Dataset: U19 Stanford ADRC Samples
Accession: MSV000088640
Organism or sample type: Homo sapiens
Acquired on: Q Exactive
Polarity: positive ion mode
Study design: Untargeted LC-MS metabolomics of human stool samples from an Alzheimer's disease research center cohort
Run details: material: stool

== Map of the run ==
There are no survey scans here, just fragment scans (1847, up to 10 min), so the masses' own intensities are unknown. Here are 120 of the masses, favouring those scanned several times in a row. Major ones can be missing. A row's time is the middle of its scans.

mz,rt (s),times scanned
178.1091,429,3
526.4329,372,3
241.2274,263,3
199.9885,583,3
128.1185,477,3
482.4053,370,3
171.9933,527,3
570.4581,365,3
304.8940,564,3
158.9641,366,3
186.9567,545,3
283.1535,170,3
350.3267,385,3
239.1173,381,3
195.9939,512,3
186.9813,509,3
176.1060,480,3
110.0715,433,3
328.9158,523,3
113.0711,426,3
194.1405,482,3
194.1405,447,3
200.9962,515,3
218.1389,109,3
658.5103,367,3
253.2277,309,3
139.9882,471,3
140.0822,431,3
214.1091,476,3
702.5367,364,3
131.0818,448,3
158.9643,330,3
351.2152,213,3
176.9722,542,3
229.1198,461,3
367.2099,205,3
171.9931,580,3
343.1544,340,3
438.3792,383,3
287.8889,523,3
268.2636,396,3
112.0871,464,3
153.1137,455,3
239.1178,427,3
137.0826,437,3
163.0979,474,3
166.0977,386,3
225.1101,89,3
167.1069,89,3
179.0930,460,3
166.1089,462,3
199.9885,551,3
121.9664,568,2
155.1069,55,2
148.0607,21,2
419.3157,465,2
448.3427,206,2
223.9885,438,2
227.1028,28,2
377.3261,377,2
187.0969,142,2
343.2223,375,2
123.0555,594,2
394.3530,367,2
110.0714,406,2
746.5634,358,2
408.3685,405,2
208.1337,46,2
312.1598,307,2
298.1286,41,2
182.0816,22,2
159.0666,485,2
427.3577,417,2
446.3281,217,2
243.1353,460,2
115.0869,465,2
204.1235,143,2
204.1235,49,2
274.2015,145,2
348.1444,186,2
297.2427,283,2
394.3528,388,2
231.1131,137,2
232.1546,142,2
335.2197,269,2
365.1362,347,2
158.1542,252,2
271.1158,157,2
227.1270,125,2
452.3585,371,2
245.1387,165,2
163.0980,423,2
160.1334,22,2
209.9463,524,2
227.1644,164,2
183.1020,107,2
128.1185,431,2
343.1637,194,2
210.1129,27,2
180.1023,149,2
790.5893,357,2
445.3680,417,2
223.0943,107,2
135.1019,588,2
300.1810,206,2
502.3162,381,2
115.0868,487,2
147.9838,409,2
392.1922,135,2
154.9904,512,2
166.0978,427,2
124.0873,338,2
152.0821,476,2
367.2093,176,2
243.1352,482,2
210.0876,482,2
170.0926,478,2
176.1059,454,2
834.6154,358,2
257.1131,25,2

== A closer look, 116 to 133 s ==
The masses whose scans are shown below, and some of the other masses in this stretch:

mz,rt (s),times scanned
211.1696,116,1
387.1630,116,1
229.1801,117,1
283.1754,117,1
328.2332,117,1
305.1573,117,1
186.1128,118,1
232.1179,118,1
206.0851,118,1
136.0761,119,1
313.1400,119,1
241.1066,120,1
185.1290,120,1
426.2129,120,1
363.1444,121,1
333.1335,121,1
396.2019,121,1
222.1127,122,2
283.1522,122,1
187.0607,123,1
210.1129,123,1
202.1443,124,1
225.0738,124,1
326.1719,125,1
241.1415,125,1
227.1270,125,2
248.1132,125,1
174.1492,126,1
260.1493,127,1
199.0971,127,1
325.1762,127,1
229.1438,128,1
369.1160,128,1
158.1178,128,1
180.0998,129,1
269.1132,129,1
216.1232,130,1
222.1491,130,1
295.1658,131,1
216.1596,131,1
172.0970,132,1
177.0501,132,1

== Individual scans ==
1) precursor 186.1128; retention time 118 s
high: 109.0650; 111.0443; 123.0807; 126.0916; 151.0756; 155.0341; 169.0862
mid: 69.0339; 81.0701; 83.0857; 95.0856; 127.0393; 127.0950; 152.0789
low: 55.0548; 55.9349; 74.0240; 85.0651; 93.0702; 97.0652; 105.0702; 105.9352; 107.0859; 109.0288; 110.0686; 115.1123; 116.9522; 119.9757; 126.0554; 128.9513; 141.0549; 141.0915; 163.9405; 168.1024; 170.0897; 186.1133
Composition C9H16NO3+; not identified further. Estimated probability 0.97.

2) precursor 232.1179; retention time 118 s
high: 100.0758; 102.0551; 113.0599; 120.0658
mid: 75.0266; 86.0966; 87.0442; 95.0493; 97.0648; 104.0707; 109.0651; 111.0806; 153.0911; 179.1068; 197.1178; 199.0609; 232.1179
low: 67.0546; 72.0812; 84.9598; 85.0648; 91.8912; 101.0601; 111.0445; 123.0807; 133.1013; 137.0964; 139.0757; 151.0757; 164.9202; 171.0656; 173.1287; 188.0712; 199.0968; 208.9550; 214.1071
Likely formula C10H17NO5 ([M+H]+, ion C10H18NO5+). Estimated probability 0.93.

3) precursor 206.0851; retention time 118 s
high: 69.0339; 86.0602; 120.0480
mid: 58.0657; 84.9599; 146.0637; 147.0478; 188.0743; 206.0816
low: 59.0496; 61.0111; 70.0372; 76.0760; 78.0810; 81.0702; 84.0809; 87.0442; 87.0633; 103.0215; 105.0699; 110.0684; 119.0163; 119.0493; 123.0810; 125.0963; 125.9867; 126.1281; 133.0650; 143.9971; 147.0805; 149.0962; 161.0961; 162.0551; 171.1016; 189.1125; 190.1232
Likely formula C8H15NO3S ([M+H]+, ion C8H16NO3S+). Estimated probability 0.95.

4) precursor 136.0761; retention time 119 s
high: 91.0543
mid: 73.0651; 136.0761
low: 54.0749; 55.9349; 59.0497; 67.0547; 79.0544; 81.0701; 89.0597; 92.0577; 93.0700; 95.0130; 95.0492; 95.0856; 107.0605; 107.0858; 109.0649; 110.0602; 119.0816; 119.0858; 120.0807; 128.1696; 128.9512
Composition C8H10NO+; not identified further. Estimated probability 1.00.

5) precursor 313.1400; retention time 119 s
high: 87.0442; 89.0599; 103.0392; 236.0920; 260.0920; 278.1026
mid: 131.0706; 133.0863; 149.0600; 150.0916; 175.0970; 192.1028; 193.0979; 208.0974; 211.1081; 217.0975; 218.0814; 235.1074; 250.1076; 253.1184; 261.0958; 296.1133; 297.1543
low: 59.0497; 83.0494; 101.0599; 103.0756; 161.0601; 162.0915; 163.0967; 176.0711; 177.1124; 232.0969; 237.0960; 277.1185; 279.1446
Composition C14H21N2O6+; not identified further. Estimated probability 0.99.

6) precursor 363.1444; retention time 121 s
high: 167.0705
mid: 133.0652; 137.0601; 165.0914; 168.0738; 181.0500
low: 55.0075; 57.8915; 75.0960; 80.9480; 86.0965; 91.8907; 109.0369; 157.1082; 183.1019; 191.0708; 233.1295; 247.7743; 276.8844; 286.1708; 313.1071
Likely formula C19H22O7 ([M+H]+, ion C19H23O7+). Estimated probability 0.93.

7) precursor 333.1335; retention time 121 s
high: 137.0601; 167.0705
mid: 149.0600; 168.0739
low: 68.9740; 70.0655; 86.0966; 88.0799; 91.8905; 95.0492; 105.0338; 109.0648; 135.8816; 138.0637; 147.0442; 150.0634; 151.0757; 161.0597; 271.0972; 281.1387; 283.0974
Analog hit: Epiafzelechin Trimethyl Ether | COc1ccc(C2Oc3cc(OC)cc(OC)c3CC2O)cc1 | [M+H]+ | delta +15.9949 | +O. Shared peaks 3, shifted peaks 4. Likely C18H20O6, observed as [M+H]+. The scaffold is a hypothesis.

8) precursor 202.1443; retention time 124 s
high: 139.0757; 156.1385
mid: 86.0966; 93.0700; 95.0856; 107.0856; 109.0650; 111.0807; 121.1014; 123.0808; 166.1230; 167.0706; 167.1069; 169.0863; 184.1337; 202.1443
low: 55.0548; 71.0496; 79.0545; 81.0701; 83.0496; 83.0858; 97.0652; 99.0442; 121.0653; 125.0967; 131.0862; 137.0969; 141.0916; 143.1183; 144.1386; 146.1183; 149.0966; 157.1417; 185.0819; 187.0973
Composition C10H20NO3+; not identified further. Estimated probability 0.99.

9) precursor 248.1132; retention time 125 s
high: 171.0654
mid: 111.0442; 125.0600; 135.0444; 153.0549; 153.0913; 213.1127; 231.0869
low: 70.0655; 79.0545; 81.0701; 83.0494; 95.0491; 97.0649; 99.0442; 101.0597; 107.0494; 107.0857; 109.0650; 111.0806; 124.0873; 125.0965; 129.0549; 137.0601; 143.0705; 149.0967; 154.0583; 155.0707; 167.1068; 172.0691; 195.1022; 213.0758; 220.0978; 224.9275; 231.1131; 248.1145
Likely formula C10H14O6 ([M+NH4]+, ion C10H18NO6+). Estimated probability 0.99.

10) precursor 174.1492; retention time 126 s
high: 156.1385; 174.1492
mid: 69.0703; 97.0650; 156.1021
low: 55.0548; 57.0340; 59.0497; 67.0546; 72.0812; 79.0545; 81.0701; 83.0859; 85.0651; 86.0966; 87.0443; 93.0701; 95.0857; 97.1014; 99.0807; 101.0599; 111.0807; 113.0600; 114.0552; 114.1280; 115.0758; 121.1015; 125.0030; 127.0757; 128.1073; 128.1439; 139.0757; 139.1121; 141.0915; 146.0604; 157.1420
Composition C9H20NO2+; not identified further. Estimated probability 1.00.
Structure candidates for C9H19NO2 [M+H]+, most likely first: 9-aminononanoic acid, NCCCCCCCCC(=O)O: 0.19; not listed: 0.81

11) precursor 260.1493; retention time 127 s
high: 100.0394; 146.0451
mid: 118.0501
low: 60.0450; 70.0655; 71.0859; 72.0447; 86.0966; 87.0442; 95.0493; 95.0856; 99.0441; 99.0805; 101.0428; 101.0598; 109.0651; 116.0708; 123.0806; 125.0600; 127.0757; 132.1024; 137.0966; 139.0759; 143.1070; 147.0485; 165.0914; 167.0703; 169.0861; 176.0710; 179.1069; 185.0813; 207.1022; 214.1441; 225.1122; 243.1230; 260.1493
Likely formula C12H21NO5 ([M+H]+, ion C12H22NO5+). Estimated probability 0.97. Likely class: Carboxylic acids and derivatives.

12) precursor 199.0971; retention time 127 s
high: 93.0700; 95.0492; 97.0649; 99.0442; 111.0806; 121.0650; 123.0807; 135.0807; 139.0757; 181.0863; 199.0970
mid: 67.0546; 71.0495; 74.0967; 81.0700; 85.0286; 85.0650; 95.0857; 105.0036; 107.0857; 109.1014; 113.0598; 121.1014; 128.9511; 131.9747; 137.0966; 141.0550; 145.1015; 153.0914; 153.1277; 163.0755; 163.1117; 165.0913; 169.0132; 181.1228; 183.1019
Composition C10H15O4+; not identified further. Estimated probability 1.00.

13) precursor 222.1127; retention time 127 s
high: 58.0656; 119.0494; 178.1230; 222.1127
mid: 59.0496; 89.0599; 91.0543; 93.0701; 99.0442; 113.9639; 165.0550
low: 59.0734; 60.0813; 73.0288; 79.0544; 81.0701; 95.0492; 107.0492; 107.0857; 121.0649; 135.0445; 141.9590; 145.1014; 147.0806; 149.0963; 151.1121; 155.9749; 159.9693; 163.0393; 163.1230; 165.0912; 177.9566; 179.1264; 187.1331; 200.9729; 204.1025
Composition C12H16NO3+; not identified further. Estimated probability 1.00.

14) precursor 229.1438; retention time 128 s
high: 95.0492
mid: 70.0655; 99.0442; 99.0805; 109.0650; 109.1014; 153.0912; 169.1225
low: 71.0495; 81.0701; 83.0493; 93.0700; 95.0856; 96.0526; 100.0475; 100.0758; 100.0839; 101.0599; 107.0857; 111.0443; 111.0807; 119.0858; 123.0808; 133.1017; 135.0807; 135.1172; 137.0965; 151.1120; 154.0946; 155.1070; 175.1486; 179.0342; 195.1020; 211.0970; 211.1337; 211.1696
C12H21O4+ fits the precursor's mass; [M+H]+ of C12H20O4. Structure not assigned.

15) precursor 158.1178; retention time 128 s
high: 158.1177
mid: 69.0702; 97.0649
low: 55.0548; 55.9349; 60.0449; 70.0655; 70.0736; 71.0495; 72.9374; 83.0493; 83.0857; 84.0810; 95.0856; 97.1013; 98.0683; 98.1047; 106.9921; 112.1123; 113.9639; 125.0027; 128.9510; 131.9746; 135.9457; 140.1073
Composition C8H16NO2+; not identified further. Estimated probability 1.00.

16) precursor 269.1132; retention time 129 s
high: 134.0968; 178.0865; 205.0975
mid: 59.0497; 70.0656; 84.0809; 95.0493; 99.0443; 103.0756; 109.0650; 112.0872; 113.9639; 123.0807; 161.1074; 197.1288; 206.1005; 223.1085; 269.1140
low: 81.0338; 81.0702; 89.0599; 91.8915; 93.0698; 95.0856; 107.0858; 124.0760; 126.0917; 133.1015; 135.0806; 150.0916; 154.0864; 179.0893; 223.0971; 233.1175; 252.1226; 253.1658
Likely formula C12H16N2O5 ([M+H]+, ion C12H17N2O5+). Estimated probability 0.91. Likely class: Carboxylic acids and derivatives.
Structure candidates for C12H16N2O5 [M+H]+, most likely first: NC(CCCCn1c(C=O)ccc1C(=O)O)C(=O)O (in silico): 0.18; not listed: 0.82

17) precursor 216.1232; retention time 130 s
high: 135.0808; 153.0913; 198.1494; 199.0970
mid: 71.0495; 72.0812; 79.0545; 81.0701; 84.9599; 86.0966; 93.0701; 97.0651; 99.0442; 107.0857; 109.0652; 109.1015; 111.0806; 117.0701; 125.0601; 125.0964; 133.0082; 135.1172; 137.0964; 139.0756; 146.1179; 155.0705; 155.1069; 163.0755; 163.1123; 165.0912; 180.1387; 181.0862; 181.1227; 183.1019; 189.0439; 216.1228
Composition C10H18NO4+; not identified further. Estimated probability 0.98.

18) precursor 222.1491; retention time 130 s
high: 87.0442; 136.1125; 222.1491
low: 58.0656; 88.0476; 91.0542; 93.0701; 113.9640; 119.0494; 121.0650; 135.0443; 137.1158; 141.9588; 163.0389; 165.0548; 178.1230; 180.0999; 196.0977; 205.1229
Composition C13H20NO2+; not identified further. Estimated probability 0.99.

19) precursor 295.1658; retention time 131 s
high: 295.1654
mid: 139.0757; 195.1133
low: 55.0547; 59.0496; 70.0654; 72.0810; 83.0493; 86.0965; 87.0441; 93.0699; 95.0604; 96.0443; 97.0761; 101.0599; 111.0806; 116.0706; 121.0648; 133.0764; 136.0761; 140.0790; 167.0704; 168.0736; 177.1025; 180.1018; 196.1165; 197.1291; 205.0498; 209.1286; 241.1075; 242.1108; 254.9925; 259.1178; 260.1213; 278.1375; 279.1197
Likely formula C15H22N2O4 ([M+H]+, ion C15H23N2O4+). Estimated probability 0.79.

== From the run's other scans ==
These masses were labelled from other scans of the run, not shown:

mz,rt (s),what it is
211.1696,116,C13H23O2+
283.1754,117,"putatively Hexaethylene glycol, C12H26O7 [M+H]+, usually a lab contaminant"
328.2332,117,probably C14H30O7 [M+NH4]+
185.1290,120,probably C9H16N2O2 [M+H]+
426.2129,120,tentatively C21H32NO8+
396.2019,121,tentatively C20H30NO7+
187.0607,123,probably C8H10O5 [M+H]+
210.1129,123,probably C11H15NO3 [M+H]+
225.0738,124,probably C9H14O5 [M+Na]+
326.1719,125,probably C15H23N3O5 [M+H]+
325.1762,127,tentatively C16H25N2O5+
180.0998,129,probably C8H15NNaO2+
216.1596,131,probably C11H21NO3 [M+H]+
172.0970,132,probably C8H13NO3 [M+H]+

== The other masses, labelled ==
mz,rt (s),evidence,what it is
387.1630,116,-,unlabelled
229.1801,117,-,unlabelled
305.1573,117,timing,"probably [M+Na]+ of the molecule that gives 283.1754 (putatively Hexaethylene glycol), usually a lab contaminant"
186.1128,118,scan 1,C9H16NO3+
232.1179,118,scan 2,probably C10H17NO5 [M+H]+
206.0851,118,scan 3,probably C8H15NO3S [M+H]+
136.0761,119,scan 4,C8H10NO+
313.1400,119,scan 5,C14H21N2O6+
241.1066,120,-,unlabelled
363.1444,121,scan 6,probably C19H22O7 [M+H]+
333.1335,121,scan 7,probably C18H20O6 [M+H]+
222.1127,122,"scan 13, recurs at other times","C12H16NO3+ (perhaps background, or a peak's tail)"
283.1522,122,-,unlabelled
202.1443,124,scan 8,C10H20NO3+
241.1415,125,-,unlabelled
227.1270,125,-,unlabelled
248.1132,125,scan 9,probably C10H14O6 [M+NH4]+
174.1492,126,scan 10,C9H20NO2+
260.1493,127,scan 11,probably C12H21NO5 [M+H]+
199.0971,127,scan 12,C10H15O4+
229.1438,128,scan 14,probably C12H20O4 [M+H]+
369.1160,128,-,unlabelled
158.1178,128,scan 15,C8H16NO2+
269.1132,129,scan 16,probably C12H16N2O5 [M+H]+
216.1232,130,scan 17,C10H18NO4+
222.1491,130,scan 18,C13H20NO2+
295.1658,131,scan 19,probably C15H22N2O4 [M+H]+
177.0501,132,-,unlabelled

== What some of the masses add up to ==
- At 117 s, 2 masses probably come from one molecule, putatively Hexaethylene glycol (C12H26O7), usually a lab contaminant: 283.1754 [M+H]+ and 305.1573 [M+Na]+.